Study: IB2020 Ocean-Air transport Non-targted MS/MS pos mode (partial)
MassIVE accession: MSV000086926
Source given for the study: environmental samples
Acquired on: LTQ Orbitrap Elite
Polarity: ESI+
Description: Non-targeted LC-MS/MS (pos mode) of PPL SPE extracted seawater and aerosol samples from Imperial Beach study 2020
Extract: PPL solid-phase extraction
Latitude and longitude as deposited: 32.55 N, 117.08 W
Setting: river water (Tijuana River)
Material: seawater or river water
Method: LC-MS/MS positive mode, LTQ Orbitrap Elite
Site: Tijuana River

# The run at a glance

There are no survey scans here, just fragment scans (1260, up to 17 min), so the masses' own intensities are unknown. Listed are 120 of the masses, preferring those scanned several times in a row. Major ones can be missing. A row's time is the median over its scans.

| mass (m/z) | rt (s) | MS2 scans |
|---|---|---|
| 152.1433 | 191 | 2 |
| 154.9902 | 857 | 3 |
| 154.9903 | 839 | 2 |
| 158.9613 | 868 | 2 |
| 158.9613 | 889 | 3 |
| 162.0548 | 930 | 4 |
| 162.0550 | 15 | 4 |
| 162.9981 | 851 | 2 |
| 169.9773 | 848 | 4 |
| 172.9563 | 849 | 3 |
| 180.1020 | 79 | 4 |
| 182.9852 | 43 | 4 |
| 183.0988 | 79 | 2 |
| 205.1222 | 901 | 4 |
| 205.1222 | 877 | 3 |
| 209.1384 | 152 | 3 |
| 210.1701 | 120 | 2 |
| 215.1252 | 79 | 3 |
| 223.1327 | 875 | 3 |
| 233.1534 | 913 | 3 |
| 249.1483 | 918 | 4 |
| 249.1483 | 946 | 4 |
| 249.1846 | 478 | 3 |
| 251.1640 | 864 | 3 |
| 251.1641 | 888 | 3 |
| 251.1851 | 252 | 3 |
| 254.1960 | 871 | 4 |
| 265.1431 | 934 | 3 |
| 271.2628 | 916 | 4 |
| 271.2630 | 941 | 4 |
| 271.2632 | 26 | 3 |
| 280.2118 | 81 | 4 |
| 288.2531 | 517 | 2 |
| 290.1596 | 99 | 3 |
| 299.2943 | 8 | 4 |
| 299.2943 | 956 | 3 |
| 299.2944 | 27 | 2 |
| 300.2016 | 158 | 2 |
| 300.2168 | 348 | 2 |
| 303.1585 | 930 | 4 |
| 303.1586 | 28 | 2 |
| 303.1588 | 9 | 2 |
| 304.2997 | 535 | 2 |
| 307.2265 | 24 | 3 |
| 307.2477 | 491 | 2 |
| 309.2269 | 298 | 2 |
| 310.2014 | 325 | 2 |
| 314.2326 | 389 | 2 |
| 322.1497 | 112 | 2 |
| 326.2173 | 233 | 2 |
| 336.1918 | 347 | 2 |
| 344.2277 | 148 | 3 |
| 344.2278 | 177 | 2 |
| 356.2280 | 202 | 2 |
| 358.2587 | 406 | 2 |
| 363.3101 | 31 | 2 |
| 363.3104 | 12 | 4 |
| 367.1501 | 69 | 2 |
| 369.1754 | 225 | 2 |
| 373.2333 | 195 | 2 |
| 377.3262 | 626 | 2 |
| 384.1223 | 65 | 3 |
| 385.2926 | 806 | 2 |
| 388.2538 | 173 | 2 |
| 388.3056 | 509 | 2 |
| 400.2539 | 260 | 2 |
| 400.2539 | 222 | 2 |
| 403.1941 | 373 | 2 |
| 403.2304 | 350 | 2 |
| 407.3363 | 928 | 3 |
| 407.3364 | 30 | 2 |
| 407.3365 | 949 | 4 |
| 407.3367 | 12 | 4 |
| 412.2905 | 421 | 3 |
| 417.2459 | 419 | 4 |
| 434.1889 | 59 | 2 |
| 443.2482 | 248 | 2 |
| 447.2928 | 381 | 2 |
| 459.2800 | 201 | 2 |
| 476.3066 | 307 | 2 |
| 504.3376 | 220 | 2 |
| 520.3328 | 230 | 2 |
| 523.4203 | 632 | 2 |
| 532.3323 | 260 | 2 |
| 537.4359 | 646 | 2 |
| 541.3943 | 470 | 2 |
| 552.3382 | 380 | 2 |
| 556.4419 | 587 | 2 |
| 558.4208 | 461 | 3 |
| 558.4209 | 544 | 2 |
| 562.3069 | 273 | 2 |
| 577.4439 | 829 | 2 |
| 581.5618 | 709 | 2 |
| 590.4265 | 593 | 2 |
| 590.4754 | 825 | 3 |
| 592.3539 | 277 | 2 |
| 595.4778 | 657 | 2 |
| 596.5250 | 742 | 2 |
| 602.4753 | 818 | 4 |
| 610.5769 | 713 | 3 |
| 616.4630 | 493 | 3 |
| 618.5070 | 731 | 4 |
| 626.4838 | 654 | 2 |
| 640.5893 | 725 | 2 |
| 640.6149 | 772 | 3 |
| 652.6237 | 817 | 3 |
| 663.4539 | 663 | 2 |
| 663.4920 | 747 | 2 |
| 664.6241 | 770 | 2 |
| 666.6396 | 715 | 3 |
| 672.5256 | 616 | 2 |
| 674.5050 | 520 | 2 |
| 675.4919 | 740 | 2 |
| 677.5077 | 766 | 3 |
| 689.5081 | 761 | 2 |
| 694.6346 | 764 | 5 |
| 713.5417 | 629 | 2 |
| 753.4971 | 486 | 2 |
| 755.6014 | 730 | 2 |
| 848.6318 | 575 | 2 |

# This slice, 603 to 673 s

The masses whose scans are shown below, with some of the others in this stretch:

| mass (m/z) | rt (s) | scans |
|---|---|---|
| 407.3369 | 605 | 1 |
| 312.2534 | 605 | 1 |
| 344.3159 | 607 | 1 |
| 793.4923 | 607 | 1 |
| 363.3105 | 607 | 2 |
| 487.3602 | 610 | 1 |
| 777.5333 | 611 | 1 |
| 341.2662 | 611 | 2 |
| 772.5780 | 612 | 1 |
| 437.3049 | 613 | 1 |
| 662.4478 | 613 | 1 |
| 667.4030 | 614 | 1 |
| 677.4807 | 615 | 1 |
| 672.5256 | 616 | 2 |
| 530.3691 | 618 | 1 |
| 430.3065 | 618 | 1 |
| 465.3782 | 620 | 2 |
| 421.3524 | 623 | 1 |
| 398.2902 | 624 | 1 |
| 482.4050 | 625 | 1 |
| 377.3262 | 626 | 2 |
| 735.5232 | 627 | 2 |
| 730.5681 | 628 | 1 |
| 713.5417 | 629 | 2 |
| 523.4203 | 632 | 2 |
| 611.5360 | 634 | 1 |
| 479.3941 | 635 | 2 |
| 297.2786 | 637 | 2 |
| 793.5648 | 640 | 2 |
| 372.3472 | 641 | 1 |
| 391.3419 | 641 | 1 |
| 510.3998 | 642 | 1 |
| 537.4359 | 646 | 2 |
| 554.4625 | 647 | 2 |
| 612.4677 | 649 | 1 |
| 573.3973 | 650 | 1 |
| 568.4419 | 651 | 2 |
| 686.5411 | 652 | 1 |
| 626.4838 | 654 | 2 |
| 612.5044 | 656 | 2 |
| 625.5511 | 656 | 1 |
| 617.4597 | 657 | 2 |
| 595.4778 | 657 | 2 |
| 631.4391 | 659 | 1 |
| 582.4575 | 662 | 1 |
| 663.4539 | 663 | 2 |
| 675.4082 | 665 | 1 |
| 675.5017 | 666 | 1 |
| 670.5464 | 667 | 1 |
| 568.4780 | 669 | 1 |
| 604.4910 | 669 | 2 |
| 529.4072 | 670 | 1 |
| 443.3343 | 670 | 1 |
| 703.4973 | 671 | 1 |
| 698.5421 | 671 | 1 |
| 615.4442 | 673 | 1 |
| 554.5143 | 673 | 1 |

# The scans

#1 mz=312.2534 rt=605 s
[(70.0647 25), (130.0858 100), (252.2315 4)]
Tentatively methyl (2S)-1-dodecanoylpyrrolidine-2-carboxylate, CCCCCCCCCCCC(=O)N1CCCC1C(=O)OC or a related isomer (C18H33NO3, [M+H]+). Confidence 0.51. Class: Carboxylic acids and derivatives.
Fragment ions: m/z 252.2315 C16H30NO+ (loss of C2H4O2); m/z 130.0858 C6H12NO2+; m/z 70.0647 C4H8N+

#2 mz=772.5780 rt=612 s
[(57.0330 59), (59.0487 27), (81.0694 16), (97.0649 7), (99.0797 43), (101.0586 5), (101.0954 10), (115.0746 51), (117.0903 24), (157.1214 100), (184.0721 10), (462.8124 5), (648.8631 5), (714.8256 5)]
Ion C39H82NO13+, likely [M+NH4]+ of C39H78O13; structure open. Confidence 0.80.
Candidates for C39H78O13 [M+NH4]+, with the chance of each: C=CCOCC(C)OCC(C)OCC(C)OCC(C)OCC(C)OCC(C)OCC(C)OCC(C)OCC(C)OCC(C)OCC(C)OCC(C)O (in silico), p=13%; C=CCOC(C)COC(C)COC(C)COC(C)COC(C)COC(C)COC(C)COC(C)COC(C)COC(C)COC(C)COC(C)CO (in silico), p=6%; not listed, p=81%
Fragment ions: m/z 157.1214 C9H17O2+; m/z 117.0903 C6H13O2+; m/z 115.0746 C6H11O2+; m/z 101.0954 C6H13O+; m/z 101.0586 C5H9O2+; m/z 99.0797 C6H11O+; m/z 97.0649 C6H9O+; m/z 81.0694 C6H9+; m/z 59.0487 C3H7O+; m/z 57.0330 C3H5O+

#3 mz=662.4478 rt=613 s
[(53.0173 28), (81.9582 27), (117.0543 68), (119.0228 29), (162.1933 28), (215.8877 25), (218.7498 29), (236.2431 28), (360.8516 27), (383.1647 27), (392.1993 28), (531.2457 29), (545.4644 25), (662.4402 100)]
Composition C34H64NO11+; not identified further. This scan alone may not settle the call.

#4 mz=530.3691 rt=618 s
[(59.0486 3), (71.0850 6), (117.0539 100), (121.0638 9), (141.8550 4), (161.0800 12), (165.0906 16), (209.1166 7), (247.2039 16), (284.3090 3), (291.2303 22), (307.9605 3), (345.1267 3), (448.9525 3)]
Tentatively CCCCCCCCCc1ccc(OCCOCCOCCOCCOCCOCC(=O)OC)cc1 or a related isomer (C28H48O8, [M+NH4]+). Confidence 0.51.
Candidates for C28H48O8 [M+NH4]+, with the chance of each: CCCCCCCCCc1ccc(OCCOCCOCCOCCOCCOCC(=O)OC)cc1, p=27%; CCCCCCC(C)(C)c1ccc(OCCOCCOCCOCCOCCOCC(=O)OC)cc1 (in silico), p=9%; not listed, p=64%
Fragment ions: m/z 291.2303 C19H31O2+; m/z 247.2039 C17H27O+; m/z 209.1166 C12H17O3+; m/z 165.0906 C10H13O2+; m/z 161.0800 C7H13O4+; m/z 121.0638 C8H9O+; m/z 117.0539 C5H9O3+; m/z 71.0850 C5H11+

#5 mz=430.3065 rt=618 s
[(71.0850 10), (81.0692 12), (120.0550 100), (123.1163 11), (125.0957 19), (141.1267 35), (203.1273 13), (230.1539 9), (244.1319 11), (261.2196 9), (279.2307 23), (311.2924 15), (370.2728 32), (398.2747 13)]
Ion C25H40N3O3+, likely [M+H]+ of C25H39N3O3; structure open. Confidence 0.82.
Fragment ions: m/z 370.2728 C24H36NO2+ (loss of CH4N2O); m/z 279.2307 C18H31O2+; m/z 261.2196 C18H29O+; m/z 244.1319 C15H18NO2+; m/z 141.1267 C9H17O+; m/z 125.0957 C8H13O+; m/z 123.1163 C9H15+; m/z 120.0550 C6H6N3+; m/z 81.0692 C6H9+; m/z 71.0850 C5H11+

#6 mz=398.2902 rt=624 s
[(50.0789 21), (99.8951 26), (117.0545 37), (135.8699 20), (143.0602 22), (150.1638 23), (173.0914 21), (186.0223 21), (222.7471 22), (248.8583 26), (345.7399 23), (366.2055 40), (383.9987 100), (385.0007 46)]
Ion formula probably C22H40NO5+. This scan alone may not settle the call.

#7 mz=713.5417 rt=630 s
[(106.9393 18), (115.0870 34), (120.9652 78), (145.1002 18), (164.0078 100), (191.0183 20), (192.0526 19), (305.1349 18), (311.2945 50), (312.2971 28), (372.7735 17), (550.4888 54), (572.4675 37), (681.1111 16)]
Ion formula probably C37H77O12+. This scan alone may not settle the call.

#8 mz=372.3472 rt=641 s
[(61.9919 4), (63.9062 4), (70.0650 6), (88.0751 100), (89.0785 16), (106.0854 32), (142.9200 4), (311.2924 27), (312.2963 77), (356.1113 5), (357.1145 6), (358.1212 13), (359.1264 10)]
Likely N,N-bis(2-hydroxyethyl)octadecanamide, CCCCCCCCCCCCCCCCCC(=O)N(CCO)CCO or a close isomer (C22H45NO3, [M+H]+). This scan alone may not settle the call. Confidence 0.73.
Fragment ions: m/z 311.2924 C20H39O2+ (loss of C2H7NO); m/z 106.0854 C4H12NO2+; m/z 88.0751 C4H10NO+; m/z 70.0650 C4H8N+

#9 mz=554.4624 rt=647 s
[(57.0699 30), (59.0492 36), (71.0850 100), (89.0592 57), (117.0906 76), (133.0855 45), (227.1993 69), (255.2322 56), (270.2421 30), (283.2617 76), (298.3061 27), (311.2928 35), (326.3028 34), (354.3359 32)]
Composition C29H64NO8+; not identified further. This scan alone may not settle the call. Confidence 0.98.
Fragment ions: m/z 283.2617 C18H35O2+; m/z 270.2421 C16H32NO2+; m/z 227.1993 C14H27O2+; m/z 117.0906 C6H13O2+; m/z 71.0850 C5H11+; m/z 59.0492 C3H7O+; m/z 57.0699 C4H9+

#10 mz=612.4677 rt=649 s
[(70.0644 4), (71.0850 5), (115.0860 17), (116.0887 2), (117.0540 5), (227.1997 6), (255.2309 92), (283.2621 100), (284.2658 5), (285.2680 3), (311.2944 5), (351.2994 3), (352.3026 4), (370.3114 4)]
Ion formula probably C31H66NO10+. This scan alone may not settle the call. Confidence 0.88.
Fragment ions: m/z 283.2621 C18H35O2+; m/z 255.2309 C16H31O2+; m/z 227.1997 C14H27O2+; m/z 117.0540 C5H9O3+; m/z 71.0850 C5H11+

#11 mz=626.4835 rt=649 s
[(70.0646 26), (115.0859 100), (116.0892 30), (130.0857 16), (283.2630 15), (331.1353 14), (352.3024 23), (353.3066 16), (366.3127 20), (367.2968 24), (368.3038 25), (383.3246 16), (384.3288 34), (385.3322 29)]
Composition C32H68NO10+; not identified further. This scan alone may not settle the call. Some main peaks are unassigned, so the spectrum may be mixed.

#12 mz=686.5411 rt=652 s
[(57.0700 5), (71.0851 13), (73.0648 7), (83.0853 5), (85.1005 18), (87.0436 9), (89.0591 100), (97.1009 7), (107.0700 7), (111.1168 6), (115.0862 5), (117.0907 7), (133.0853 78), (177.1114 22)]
Tentatively CCCCCCCCCCCCCCCOCCOCCOCCOCCOCCOCCOCCOCCOCCOCCO or a related isomer (C35H72O11, [M+NH4]+). Confidence 0.52. Class: Organooxygen compounds.
Candidates for C35H72O11 [M+NH4]+, with the chance of each: CCCCCCCCCCCCCCCOCCOCCOCCOCCOCCOCCOCCOCCOCCOCCO, p=40%; not listed, p=60%
Fragment ions: m/z 177.1114 C8H17O4+; m/z 133.0853 C6H13O3+; m/z 117.0907 C6H13O2+; m/z 111.1168 C8H15+; m/z 107.0700 C4H11O3+; m/z 97.1009 C7H13+; m/z 89.0591 C4H9O2+; m/z 87.0436 C4H7O2+; m/z 85.1005 C6H13+; m/z 83.0853 C6H11+; m/z 73.0648 C4H9O+; m/z 71.0851 C5H11+; m/z 57.0700 C4H9+

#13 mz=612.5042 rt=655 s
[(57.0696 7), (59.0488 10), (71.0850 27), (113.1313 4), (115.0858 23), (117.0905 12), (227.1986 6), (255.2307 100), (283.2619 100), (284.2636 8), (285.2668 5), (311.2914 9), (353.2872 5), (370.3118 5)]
Ion C32H70NO9+, likely [M+NH4]+ of C32H66O9; structure open. This scan alone may not settle the call. Confidence 0.91.
Candidates for C32H66O9 [M+NH4]+, with the chance of each: CCCCCCCCOCC(C)OCC(C)OCC(C)OCC(C)OCC(C)OCC(C)OCC(C)OCC(C)O (in silico), p=10%; CCCCC(CC)COCC(C)OCC(C)OCC(C)OCC(C)OCC(C)OCC(C)OCC(C)OCC(C)O (in silico), p=5%; not listed, p=85%
Fragment ions: m/z 283.2619 C18H35O2+; m/z 255.2307 C16H31O2+; m/z 227.1986 C14H27O2+; m/z 117.0905 C6H13O2+; m/z 113.1313 C8H17+; m/z 71.0850 C5H11+; m/z 59.0488 C3H7O+; m/z 57.0696 C4H9+

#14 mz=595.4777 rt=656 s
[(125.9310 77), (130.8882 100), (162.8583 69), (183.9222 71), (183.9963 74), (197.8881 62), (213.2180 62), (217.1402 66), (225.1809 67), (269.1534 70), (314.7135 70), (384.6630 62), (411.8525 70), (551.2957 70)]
Ion formula probably C32H67O9+. This scan alone may not settle the call.

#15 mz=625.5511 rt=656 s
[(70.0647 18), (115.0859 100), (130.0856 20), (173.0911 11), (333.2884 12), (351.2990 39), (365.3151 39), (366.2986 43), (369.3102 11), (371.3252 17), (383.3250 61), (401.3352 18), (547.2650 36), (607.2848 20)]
Ion C37H73N2O5+, likely [M+H]+ of C37H72N2O5; structure open. Confidence 0.97. Class: Carboxylic acids and derivatives.
Candidates for C37H72N2O5 [M+H]+, with the chance of each: Ornithine-containing lipid, CC(C)CCCCCCCCCCCC(=O)OC(CCCCCCCCCCCC(C)C)CC(=O)NC(CCCN)C(=O)O, p=7%; CCCCCCCCCCCCCCCC(=O)OC(CCCCCCCC)CCCCCCC(=O)NC(CCCN)C(=O)O, p=4%; not listed, p=89%
Fragment ions: m/z 401.3352 C22H45N2O4+; m/z 383.3250 C22H43N2O3+; m/z 371.3252 C21H43N2O3+; m/z 369.3102 C21H41N2O3+; m/z 366.2986 C22H40NO3+; m/z 365.3151 C22H41N2O2+; m/z 351.2990 C21H39N2O2+; m/z 333.2884 C21H37N2O+; m/z 173.0911 C7H13N2O3+; m/z 130.0856 C6H12NO2+; m/z 115.0859 C5H11N2O+; m/z 70.0647 C4H8N+

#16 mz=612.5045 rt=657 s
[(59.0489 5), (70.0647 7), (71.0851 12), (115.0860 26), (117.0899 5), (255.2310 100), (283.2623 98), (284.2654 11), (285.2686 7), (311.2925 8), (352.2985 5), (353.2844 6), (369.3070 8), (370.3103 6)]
Ion C32H70NO9+, likely [M+NH4]+ of C32H66O9; structure open. This scan alone may not settle the call. Confidence 0.75.
Candidates for C32H66O9 [M+NH4]+, with the chance of each: CCCCCCCCCCCCCCCCOCCOCCOCCOCCOCCOCCOCCOCCO, p=33%; CCCCCCCCOCCOCCOCCOCCOCCOCCOCCOCCOCCCCCCCC, p=4%; CCCCCCCCCCOCCOCCOCCOCCOCCOCCOCCOCCOCCCCCC, p=3%; not listed, p=60%
Fragment ions: m/z 311.2925 C20H39O2+; m/z 283.2623 C18H35O2+; m/z 255.2310 C16H31O2+; m/z 71.0851 C5H11+; m/z 59.0489 C3H7O+

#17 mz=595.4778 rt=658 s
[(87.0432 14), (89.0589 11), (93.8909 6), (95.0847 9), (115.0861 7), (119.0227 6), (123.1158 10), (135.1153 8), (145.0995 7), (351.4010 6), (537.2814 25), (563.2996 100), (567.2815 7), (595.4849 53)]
Ion formula probably C32H67O9+. This scan alone may not settle the call.

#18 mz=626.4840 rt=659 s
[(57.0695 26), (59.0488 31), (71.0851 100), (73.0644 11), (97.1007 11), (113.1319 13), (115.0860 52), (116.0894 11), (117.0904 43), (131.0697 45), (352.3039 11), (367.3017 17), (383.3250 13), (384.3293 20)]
Ion C32H68NO10+, likely [M+NH4]+ of C32H64O10; structure open. Confidence 0.86.
Fragment ions: m/z 131.0697 C6H11O3+; m/z 117.0904 C6H13O2+; m/z 113.1319 C8H17+; m/z 97.1007 C7H13+; m/z 73.0644 C4H9O+; m/z 71.0851 C5H11+; m/z 59.0488 C3H7O+; m/z 57.0695 C4H9+

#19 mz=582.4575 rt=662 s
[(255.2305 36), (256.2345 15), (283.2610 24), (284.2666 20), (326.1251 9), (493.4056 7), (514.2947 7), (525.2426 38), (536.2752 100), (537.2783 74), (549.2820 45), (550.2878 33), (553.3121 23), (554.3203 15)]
Composition C30H64NO9+; not identified further. This scan alone may not settle the call.

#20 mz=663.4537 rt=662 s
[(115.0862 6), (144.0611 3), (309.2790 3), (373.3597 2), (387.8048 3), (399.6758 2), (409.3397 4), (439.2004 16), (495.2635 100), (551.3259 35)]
[M+H]+ of C42H63O4P, probably Tris(2,4-di-tert-butylphenyl)phosphate, CC(C)(C)c1ccc(OP(=O)(Oc2ccc(C(C)(C)C)cc2C(C)(C)C)Oc2ccc(C(C)(C)C)cc2C(C)(C)C)c(C(C)(C)C)c1. Confidence 0.78.
Candidates for C42H63O4P [M+H]+, with the chance of each: Tris(2,4-di-tert-butylphenyl)phosphate, CC(C)(C)c1ccc(OP(=O)(Oc2ccc(C(C)(C)C)cc2C(C)(C)C)Oc2ccc(C(C)(C)C)cc2C(C)(C)C)c(C(C)(C)C)c1, p=78%; tris(3,5-ditert-butylphenyl) phosphate, CC(C)(C)c1cc(OP(=O)(Oc2cc(C(C)(C)C)cc(C(C)(C)C)c2)Oc2cc(C(C)(C)C)cc(C(C)(C)C)c2)cc(C(C)(C)C)c1, p=4%; not listed, p=18%
Fragment ions: m/z 551.3259 C34H48O4P+; m/z 495.2635 C30H40O4P+; m/z 439.2004 C26H32O4P+

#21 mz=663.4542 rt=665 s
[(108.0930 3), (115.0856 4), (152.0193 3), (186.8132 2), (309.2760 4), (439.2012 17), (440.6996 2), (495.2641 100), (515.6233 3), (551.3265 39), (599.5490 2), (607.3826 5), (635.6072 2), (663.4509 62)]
[M+H]+ of C42H63O4P, probably Tris(2,4-di-tert-butylphenyl)phosphate, CC(C)(C)c1ccc(OP(=O)(Oc2ccc(C(C)(C)C)cc2C(C)(C)C)Oc2ccc(C(C)(C)C)cc2C(C)(C)C)c(C(C)(C)C)c1. Confidence 0.78. Class: Organic phosphoric acids and derivatives.
Candidates for C42H63O4P [M+H]+, with the chance of each: Tris(2,4-di-tert-butylphenyl)phosphate, CC(C)(C)c1ccc(OP(=O)(Oc2ccc(C(C)(C)C)cc2C(C)(C)C)Oc2ccc(C(C)(C)C)cc2C(C)(C)C)c(C(C)(C)C)c1, p=78%; tris(3,5-ditert-butylphenyl) phosphate, CC(C)(C)c1cc(OP(=O)(Oc2cc(C(C)(C)C)cc(C(C)(C)C)c2)Oc2cc(C(C)(C)C)cc(C(C)(C)C)c2)cc(C(C)(C)C)c1, p=4%; not listed, p=18%
Fragment ions: m/z 663.4509 C42H64O4P+ (precursor); m/z 551.3265 C34H48O4P+; m/z 495.2641 C30H40O4P+; m/z 439.2012 C26H32O4P+

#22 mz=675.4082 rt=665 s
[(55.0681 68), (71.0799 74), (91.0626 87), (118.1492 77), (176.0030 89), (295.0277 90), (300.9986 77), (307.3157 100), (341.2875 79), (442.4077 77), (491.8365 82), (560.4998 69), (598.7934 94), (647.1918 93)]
Ion formula probably C36H60NaO10+. This scan alone may not settle the call.

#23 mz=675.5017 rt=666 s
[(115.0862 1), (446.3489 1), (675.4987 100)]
Composition C35H72NaO10+; not identified further. This ion alone may not settle the call.

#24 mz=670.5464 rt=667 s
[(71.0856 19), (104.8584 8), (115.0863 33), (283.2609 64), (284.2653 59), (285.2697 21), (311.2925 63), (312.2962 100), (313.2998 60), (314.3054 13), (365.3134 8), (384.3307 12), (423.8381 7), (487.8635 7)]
Composition C35H76NO10+; not identified further. This scan alone may not settle the call.

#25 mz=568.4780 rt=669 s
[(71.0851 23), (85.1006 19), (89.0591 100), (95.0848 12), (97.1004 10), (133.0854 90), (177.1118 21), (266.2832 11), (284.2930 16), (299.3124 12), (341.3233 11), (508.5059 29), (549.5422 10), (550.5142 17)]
Ion formula probably C30H66NO8+. Confidence 0.68.
Candidates for C30H62O8 [M+NH4]+, with the chance of each: CCCCCCCCCCCCCCCCOCCOCCOCCOCCOCCOCCOCCO, p=13%; not listed, p=87%
Fragment ions: m/z 284.2930 C18H38NO+; m/z 266.2832 C18H36N+; m/z 97.1004 C7H13+; m/z 95.0848 C7H11+; m/z 85.1006 C6H13+; m/z 71.0851 C5H11+

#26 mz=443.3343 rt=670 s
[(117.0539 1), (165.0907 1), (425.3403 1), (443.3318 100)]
Ion formula probably C23H48NaO6+. This ion alone may not settle the call. Confidence 0.50.
Fragment ions: m/z 443.3318 C23H48NaO6+ (precursor); m/z 165.0907 C10H13O2+; m/z 117.0539 C5H9O3+

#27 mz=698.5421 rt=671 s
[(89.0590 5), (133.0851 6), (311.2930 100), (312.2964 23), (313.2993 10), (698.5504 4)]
Likely CCCCCCCCCCCCCCCCCC(=O)OCCOCCOCCOCCOCCOCCOCCOCCOCCO or a close isomer (C36H72O11, [M+NH4]+). Confidence 0.74. Class: Fatty Acyls.
Fragment ions: m/z 311.2930 C20H39O2+; m/z 133.0851 C6H13O3+; m/z 89.0590 C4H9O2+

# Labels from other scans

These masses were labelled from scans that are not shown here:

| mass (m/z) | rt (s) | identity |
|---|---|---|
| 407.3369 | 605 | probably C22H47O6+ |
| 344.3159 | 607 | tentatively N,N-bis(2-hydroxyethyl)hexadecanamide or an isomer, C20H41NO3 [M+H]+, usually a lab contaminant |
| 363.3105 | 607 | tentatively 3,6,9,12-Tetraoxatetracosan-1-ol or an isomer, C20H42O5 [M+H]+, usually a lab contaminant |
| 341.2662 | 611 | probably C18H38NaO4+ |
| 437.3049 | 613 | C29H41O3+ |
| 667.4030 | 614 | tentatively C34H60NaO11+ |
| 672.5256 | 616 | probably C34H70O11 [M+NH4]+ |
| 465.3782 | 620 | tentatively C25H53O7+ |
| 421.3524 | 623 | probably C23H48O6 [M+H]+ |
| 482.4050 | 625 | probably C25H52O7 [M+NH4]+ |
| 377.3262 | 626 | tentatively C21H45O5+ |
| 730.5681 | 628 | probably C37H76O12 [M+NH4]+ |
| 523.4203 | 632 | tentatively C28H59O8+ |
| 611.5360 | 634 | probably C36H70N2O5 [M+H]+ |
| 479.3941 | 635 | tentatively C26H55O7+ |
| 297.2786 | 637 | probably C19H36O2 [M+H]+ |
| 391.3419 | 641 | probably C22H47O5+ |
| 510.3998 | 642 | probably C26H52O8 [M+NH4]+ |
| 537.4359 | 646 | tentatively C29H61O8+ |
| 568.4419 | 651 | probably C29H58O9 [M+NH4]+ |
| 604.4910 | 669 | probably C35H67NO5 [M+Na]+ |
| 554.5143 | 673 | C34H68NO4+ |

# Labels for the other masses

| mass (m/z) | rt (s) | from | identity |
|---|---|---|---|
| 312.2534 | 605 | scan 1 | tentatively methyl (2S)-1-dodecanoylpyrrolidine-2-carboxylate or an isomer, C18H33NO3 [M+H]+ |
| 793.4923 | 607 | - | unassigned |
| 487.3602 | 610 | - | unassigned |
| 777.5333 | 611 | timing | probably [M+Na]+ of the molecule that gives 772.5780 (C39H78O13) |
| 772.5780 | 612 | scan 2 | probably C39H78O13 [M+NH4]+ |
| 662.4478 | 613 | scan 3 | probably C34H64NO11+ |
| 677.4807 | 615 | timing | probably [M+Na]+ of the molecule that gives 672.5256 (C34H70O11) |
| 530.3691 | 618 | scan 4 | tentatively CCCCCCCCCc1ccc(OCCOCCOCCOCCOCCOCC(=O)OC)cc1 or an isomer, C28H48O8 [M+NH4]+, usually a lab contaminant |
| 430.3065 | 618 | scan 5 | probably C25H39N3O3 [M+H]+ |
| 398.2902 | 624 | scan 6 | tentatively C22H40NO5+ |
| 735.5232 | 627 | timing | probably [M+Na]+ of the molecule that gives 730.5681 (C37H76O12) |
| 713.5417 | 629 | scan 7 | tentatively C37H77O12+ |
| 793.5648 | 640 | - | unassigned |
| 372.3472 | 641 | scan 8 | likely N,N-bis(2-hydroxyethyl)octadecanamide or an isomer, C22H45NO3 [M+H]+, usually a lab contaminant |
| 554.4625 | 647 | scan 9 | probably C29H64NO8+ |
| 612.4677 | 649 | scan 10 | tentatively C31H66NO10+ |
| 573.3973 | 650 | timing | probably [M+Na]+ of the molecule that gives 568.4419 (C29H58O9) |
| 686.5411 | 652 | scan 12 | tentatively CCCCCCCCCCCCCCCOCCOCCOCCOCCOCCOCCOCCOCCOCCOCCO or an isomer, C35H72O11 [M+NH4]+, usually a lab contaminant |
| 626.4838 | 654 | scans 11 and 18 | probably C32H64O10 [M+NH4]+ |
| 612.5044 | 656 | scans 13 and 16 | probably C32H66O9 [M+NH4]+ |
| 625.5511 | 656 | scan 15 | probably C37H72N2O5 [M+H]+ |
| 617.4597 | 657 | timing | probably [M+Na]+ of the molecule that gives 612.5044 (C32H66O9) |
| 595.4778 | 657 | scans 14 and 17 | tentatively C32H67O9+ |
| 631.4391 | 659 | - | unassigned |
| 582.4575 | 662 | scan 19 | probably C30H64NO9+ |
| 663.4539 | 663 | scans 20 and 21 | likely Tris(2,4-di-tert-butylphenyl)phosphate, C42H63O4P [M+H]+, usually a lab contaminant |
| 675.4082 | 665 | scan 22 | tentatively C36H60NaO10+ |
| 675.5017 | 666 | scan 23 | probably C35H72NaO10+ |
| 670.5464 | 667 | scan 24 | probably C35H76NO10+ |
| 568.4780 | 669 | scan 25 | tentatively C30H66NO8+ |
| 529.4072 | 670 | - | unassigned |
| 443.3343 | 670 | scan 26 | tentatively C23H48NaO6+ |
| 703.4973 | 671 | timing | probably [M+Na]+ of the molecule that gives 698.5421 (C36H72O11), usually a lab contaminant |
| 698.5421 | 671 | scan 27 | likely CCCCCCCCCCCCCCCCCC(=O)OCCOCCOCCOCCOCCOCCOCCOCCOCCO or an isomer, C36H72O11 [M+NH4]+, usually a lab contaminant |
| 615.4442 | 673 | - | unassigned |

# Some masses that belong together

- At 612 s, 2 masses probably come from one molecule, C39H78O13: 772.5780 [M+NH4]+ and 777.5333 [M+Na]+.
- At 616 s, 2 masses probably come from one molecule, C34H70O11: 672.5256 [M+NH4]+ and 677.4807 [M+Na]+.
- At 628 s, 2 masses probably come from one molecule, C37H76O12: 730.5681 [M+NH4]+ and 735.5232 [M+Na]+.
- At 651 s, 2 masses probably come from one molecule, C29H58O9: 568.4419 [M+NH4]+ and 573.3973 [M+Na]+.
- At 656 s, 2 masses probably come from one molecule, C32H66O9: 612.5044 [M+NH4]+ and 617.4597 [M+Na]+.
- At 671 s, 2 masses probably come from one molecule, likely CCCCCCCCCCCCCCCCCC(=O)OCCOCCOCCOCCOCCOCCOCCOCCOCCO or an isomer (C36H72O11), usually a lab contaminant: 698.5421 [M+NH4]+ and 703.4973 [M+Na]+.